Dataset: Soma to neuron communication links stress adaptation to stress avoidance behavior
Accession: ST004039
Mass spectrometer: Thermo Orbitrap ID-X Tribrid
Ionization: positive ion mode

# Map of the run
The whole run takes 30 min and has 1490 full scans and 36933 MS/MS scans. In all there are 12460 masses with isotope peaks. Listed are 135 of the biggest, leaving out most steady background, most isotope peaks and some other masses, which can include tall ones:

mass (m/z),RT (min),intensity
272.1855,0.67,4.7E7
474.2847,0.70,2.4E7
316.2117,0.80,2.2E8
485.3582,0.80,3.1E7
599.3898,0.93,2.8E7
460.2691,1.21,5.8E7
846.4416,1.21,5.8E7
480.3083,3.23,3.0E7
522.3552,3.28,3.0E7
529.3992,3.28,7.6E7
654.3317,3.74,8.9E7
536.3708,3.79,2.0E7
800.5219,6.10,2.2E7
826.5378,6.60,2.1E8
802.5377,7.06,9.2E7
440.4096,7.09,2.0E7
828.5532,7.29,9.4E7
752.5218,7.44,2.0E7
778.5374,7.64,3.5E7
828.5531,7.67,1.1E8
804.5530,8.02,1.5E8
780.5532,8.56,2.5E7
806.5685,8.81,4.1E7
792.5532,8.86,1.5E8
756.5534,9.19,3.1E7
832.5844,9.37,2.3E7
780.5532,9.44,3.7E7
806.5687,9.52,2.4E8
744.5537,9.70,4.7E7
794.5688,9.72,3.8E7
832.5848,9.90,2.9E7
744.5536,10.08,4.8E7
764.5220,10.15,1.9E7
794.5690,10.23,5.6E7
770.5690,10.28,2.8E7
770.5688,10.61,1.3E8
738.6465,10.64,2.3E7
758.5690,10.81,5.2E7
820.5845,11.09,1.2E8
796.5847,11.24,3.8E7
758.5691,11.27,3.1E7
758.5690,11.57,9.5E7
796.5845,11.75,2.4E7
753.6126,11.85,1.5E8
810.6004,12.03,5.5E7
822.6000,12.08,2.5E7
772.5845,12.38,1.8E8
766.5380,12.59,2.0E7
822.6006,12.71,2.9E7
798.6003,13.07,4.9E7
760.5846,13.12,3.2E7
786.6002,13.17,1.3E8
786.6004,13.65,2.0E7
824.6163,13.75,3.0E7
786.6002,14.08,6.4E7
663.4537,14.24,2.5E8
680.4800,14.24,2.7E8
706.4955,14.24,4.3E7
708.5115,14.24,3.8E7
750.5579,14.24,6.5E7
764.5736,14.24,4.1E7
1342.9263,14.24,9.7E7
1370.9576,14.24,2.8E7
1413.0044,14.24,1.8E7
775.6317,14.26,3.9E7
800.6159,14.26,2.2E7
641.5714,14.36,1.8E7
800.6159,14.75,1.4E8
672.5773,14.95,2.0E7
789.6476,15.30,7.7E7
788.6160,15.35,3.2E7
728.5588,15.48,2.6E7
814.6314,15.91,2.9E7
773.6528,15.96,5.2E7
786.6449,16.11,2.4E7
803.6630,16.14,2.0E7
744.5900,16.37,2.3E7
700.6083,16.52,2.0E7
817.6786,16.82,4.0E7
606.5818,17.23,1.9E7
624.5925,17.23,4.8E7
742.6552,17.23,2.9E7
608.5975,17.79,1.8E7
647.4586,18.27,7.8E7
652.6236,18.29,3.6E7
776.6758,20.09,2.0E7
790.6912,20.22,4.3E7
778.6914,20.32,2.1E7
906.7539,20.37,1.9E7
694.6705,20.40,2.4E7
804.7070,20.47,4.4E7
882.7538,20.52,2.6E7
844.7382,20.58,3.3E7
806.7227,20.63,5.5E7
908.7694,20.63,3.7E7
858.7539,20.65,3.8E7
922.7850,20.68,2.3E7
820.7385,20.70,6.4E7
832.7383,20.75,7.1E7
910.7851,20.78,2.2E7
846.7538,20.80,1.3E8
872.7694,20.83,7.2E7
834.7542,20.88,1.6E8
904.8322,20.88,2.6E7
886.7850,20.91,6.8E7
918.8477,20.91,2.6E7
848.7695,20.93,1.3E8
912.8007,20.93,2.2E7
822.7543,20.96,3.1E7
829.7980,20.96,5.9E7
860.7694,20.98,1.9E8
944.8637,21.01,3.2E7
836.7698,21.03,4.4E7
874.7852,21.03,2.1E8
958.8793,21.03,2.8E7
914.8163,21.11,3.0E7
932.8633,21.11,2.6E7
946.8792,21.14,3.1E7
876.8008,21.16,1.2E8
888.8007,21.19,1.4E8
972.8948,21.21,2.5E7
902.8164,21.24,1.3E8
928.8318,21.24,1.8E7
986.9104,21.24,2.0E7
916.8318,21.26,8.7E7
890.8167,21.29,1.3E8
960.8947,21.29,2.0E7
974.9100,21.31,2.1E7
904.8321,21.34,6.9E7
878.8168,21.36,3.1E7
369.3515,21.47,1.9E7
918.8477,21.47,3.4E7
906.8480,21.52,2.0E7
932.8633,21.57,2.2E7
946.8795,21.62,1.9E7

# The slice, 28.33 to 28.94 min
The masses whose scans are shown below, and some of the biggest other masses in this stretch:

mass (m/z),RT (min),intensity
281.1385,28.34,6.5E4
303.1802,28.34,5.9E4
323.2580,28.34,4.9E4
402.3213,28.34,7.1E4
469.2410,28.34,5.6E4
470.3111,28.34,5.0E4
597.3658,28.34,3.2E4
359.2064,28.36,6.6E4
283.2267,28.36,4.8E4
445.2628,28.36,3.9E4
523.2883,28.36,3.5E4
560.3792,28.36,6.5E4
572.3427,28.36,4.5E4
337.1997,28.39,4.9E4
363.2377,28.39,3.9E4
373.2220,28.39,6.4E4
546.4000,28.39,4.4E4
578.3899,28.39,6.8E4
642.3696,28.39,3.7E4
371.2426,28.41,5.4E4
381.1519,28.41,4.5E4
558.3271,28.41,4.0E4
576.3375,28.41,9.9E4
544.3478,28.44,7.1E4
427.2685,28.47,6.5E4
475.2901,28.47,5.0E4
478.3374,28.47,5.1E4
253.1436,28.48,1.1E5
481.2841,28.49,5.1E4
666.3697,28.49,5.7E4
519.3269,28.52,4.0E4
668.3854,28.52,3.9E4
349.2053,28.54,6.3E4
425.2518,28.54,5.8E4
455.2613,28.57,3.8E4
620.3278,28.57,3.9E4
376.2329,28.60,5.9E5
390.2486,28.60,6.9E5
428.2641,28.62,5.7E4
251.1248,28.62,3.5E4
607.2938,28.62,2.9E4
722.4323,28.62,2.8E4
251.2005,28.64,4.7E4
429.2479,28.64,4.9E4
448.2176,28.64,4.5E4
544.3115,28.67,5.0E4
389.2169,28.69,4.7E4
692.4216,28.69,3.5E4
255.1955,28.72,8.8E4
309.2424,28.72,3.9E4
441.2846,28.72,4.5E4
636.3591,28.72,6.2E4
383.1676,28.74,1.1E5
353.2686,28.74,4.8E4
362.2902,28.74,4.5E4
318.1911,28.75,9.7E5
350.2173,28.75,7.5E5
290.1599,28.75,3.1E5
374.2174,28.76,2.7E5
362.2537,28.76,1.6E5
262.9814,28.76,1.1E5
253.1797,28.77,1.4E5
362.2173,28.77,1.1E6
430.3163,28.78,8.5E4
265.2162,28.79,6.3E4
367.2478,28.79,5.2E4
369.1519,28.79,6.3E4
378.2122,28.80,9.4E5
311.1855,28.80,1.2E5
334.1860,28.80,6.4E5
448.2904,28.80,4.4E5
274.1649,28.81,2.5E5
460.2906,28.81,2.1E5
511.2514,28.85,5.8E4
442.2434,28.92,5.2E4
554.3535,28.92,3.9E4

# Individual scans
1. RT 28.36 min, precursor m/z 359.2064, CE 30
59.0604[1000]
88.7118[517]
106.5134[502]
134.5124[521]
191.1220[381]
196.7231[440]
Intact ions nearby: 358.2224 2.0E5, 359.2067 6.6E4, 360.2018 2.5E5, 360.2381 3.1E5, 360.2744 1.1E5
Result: Best ion formula, uncertain: C18H31O7+. This ion alone may not settle the call. Some main peaks are unassigned, so the spectrum may be mixed. The spectrum may be mixed.

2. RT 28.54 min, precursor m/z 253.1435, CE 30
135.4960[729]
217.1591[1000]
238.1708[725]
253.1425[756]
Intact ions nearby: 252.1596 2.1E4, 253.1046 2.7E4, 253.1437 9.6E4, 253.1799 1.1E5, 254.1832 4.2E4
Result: Best ion formula, uncertain: C14H21O4+. This ion alone may not settle the call. Some main peaks are unassigned, so the spectrum may be mixed. The spectrum may be mixed.

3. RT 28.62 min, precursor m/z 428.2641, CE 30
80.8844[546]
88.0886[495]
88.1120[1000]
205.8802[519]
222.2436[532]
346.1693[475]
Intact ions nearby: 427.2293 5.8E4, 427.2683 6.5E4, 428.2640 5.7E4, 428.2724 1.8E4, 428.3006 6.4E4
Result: Best ion formula, uncertain: C22H38NO7+. Some main peaks are unassigned, so the spectrum may be mixed. The spectrum may be mixed.

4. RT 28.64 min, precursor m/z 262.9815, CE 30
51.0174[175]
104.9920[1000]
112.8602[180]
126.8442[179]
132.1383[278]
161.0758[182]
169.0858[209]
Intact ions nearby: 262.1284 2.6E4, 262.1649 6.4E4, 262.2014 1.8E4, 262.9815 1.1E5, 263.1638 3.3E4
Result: Not annotated.

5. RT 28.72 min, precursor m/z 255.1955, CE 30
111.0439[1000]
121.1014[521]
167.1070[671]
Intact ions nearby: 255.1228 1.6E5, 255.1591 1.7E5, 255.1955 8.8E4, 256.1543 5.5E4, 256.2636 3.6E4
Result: Ion formula C15H27O3+; adduct and structure open. The spectrum may be mixed.

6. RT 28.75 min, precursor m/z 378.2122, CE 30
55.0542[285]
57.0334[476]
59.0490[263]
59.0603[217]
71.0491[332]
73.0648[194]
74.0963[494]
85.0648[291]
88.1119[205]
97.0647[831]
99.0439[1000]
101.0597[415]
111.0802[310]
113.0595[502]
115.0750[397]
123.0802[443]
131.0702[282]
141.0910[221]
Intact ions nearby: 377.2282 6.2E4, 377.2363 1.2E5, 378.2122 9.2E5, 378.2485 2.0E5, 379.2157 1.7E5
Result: Ion formula C17H32NO8+; adduct and structure open.

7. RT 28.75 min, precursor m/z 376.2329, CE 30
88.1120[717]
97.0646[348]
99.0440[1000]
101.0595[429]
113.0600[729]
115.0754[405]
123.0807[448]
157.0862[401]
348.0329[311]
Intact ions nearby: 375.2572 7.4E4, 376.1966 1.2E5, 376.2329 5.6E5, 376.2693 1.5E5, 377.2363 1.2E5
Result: Best ion formula, uncertain: C18H34NO7+.

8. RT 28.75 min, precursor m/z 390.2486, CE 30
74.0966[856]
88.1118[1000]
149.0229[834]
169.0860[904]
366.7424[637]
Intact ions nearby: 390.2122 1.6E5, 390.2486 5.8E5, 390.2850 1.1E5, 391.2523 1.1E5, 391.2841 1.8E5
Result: Best ion formula, uncertain: C19H36NO7+.

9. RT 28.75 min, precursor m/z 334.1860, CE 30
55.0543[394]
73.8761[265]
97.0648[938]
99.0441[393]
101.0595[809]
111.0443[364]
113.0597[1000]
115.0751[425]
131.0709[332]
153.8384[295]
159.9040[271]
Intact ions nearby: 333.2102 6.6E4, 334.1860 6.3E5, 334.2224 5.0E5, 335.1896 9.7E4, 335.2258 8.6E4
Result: Ion formula C15H28NO7+; adduct and structure open.

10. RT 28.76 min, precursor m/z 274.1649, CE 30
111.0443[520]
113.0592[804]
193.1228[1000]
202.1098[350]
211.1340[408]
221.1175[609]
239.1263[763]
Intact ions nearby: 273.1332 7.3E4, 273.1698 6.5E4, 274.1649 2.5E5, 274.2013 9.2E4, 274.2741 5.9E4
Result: Fragment formulas: 221.1175 C13H17O3+, 193.1228 C12H17O2+, 113.0592 C6H9O2+, 111.0443 C6H7O2+. Likely formula C13H20O5 ([M+NH4]+, ion C13H24NO5+).

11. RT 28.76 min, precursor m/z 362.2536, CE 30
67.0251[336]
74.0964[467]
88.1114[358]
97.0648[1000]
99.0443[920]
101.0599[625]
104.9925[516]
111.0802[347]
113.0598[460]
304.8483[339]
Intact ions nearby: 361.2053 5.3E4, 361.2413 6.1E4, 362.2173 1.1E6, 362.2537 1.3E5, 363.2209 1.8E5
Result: Ion formula C18H36NO6+; adduct and structure open.

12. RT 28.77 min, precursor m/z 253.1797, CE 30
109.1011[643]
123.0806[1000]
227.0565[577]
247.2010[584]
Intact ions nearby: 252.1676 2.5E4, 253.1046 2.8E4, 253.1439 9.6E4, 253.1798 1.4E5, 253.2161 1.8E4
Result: Ion formula C15H25O3+; adduct and structure open.

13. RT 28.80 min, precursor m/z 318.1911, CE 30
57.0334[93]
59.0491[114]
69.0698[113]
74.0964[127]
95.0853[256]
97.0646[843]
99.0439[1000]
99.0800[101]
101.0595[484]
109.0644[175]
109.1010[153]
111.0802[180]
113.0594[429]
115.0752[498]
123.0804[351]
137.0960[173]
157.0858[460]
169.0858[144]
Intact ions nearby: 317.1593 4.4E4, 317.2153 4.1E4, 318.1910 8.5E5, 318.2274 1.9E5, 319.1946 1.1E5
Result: Ion formula C15H28NO6+; adduct and structure open.

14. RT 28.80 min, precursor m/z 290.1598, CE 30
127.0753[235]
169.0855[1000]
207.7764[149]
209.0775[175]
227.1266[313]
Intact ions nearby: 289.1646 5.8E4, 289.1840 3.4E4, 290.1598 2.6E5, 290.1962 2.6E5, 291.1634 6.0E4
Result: Ion formula C13H24NO6+; adduct and structure open.
Structure candidates for C13H23NO6 [M+H]+, most likely first:
diethyl 2-[(2S)-4-methyl-1-nitropentan-2-yl]propanedioate, CCOC(=O)C(C(=O)OCC)C(CC(C)C)C[N+](=O)[O-], p=0.18
none of these, p=0.82

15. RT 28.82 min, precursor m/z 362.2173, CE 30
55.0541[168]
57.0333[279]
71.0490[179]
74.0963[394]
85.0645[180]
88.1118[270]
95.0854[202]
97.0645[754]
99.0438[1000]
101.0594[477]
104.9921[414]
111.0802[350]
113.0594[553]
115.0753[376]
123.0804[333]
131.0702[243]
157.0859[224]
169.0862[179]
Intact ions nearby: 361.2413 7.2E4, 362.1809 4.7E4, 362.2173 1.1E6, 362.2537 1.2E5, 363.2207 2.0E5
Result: Ion formula C17H32NO7+; adduct and structure open.

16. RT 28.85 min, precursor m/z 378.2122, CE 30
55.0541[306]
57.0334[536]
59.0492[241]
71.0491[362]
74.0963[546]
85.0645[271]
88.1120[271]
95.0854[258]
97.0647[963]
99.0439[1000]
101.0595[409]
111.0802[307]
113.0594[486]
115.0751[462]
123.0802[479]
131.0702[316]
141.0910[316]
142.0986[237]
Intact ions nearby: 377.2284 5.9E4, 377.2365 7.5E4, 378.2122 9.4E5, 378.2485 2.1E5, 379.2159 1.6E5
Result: Fragments: 123.0802 C8H11O+, 115.0751 C6H11O2+, 113.0594 C6H9O2+, 99.0439 C5H7O2+, 97.0647 C6H9O+, 57.0334 C3H5O+. Ion formula C17H32NO8+; adduct and structure open.

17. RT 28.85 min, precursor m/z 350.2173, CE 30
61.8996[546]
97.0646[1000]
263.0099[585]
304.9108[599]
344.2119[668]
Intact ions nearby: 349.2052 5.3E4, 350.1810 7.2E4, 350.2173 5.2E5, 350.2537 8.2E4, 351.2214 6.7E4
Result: Best ion formula, uncertain: C16H32NO7+. A better scan would help confirm this. Some main peaks are unassigned, so the spectrum may be mixed.

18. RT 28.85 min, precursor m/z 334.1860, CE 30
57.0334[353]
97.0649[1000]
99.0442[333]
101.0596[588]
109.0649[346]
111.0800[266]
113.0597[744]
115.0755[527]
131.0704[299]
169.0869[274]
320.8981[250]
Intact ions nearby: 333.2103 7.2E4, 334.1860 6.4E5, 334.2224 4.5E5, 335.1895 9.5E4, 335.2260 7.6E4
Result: Ion formula C15H28NO7+; adduct and structure open.

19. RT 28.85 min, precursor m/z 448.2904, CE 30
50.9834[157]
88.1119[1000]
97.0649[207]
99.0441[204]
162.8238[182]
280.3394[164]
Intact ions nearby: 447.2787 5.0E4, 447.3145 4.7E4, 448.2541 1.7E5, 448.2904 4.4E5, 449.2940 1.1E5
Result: Best ion formula, uncertain: C22H42NO8+.

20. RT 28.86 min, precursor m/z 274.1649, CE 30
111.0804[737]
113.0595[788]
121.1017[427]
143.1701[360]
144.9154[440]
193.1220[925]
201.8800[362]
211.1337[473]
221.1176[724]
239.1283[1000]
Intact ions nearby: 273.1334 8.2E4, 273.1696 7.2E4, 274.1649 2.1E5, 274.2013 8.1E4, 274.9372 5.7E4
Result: Likely formula C13H20O5 ([M+NH4]+, ion C13H24NO5+).

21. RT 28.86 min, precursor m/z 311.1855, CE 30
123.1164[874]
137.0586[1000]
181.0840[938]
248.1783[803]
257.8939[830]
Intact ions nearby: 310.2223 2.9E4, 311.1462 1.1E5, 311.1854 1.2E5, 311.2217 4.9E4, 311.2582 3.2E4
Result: Best ion formula, uncertain: C17H27O5+. This ion alone may not settle the call. The spectrum may be mixed.

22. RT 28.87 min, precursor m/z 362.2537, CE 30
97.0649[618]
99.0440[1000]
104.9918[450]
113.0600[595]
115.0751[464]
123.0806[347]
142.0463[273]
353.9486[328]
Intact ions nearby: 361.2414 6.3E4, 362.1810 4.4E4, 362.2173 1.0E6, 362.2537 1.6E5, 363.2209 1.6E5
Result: Ion formula C18H36NO6+; adduct and structure open.

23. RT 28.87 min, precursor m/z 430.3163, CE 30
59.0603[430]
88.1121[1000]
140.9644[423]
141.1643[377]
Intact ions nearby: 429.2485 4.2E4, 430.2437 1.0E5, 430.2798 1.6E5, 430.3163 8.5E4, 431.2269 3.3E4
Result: Best ion formula, uncertain: C23H44NO6+. A better scan would help confirm this. The spectrum may be mixed.

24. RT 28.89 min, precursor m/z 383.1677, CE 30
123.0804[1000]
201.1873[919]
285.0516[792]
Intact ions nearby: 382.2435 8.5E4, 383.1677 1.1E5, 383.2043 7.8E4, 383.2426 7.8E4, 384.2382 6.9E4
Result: Best ion formula, uncertain: C17H28NaO8+. This ion alone may not settle the call. The spectrum may be mixed.

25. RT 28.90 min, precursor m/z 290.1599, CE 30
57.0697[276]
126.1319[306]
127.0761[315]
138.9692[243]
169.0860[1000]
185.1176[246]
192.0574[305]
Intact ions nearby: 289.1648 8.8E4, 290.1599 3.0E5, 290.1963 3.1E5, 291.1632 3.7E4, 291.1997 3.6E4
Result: Likely formula C13H20O6 ([M+NH4]+, ion C13H24NO6+). A better scan would help confirm this. The spectrum may be mixed.

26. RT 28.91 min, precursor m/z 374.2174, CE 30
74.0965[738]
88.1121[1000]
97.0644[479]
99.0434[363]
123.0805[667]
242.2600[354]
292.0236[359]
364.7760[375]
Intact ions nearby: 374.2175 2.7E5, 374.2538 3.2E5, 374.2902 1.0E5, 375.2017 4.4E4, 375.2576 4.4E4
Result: Best ion formula, uncertain: C18H32NO7+. A better scan would help confirm this. The spectrum may be mixed.

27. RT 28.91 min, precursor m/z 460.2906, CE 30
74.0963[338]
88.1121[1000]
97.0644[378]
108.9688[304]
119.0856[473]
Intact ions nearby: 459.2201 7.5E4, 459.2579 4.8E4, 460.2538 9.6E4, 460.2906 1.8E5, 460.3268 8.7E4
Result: Best ion formula, uncertain: C23H42NO8+. A better scan would help confirm this. The spectrum may be mixed.

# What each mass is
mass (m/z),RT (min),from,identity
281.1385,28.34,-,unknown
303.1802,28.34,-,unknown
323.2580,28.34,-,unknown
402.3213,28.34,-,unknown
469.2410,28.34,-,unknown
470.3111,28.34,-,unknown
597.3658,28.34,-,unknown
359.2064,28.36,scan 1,tentatively C18H31O7+ (the spectrum may be mixed)
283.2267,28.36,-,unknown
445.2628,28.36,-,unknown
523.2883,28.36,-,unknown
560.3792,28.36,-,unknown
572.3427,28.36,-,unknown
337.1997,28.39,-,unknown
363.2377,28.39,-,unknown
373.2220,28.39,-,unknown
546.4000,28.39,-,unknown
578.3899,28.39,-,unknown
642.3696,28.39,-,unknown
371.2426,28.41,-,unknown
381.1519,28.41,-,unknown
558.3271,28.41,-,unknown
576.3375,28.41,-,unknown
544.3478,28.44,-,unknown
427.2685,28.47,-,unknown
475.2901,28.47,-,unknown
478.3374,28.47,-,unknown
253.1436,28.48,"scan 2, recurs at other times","tentatively C14H21O4+ (the spectrum may be mixed) (perhaps background, or a peak's tail)"
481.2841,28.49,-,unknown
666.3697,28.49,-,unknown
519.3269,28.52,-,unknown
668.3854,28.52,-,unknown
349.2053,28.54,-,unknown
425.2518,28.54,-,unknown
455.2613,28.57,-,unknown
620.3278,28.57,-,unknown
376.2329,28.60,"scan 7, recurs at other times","tentatively C18H34NO7+ (perhaps background, or a peak's tail)"
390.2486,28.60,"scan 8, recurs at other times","tentatively C19H36NO7+ (perhaps background, or a peak's tail)"
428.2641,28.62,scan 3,tentatively C22H38NO7+ (the spectrum may be mixed)
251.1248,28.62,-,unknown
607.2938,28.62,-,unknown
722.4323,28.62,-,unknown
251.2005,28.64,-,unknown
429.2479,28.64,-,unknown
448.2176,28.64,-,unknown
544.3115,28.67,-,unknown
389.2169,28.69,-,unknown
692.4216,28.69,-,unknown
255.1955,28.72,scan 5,C15H27O3+ (the spectrum may be mixed)
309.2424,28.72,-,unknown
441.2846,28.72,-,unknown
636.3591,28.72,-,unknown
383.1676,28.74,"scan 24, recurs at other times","tentatively C17H28NaO8+ (the spectrum may be mixed) (perhaps background, or a peak's tail)"
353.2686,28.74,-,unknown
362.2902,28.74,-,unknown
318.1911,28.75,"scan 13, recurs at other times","C15H28NO6+ (perhaps background, or a peak's tail)"
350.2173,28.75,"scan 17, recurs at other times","tentatively C16H32NO7+ (the spectrum may be mixed) (perhaps background, or a peak's tail)"
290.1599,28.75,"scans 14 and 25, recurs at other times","probably C13H20O6 [M+NH4]+ (the spectrum may be mixed) (perhaps background, or a peak's tail)"
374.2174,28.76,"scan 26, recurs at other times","tentatively C18H32NO7+ (the spectrum may be mixed) (perhaps background, or a peak's tail)"
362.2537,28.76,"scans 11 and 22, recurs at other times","C18H36NO6+ (perhaps background, or a peak's tail)"
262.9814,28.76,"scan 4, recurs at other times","unknown (perhaps background, or a peak's tail)"
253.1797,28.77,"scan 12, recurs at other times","C15H25O3+ (perhaps background, or a peak's tail)"
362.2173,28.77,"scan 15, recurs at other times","C17H32NO7+ (perhaps background, or a peak's tail)"
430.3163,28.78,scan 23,tentatively C23H44NO6+ (the spectrum may be mixed)
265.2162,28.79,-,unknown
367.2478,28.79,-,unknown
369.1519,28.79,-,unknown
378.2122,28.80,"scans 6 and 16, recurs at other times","C17H32NO8+ (perhaps background, or a peak's tail)"
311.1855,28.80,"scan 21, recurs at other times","tentatively C17H27O5+ (the spectrum may be mixed) (perhaps background, or a peak's tail)"
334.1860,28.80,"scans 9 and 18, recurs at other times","C15H28NO7+ (perhaps background, or a peak's tail)"
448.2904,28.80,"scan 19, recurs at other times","tentatively C22H42NO8+ (perhaps background, or a peak's tail)"
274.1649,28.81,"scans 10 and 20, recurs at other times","probably C13H20O5 [M+NH4]+ (perhaps background, or a peak's tail)"
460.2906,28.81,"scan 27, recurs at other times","tentatively C23H42NO8+ (the spectrum may be mixed) (perhaps background, or a peak's tail)"
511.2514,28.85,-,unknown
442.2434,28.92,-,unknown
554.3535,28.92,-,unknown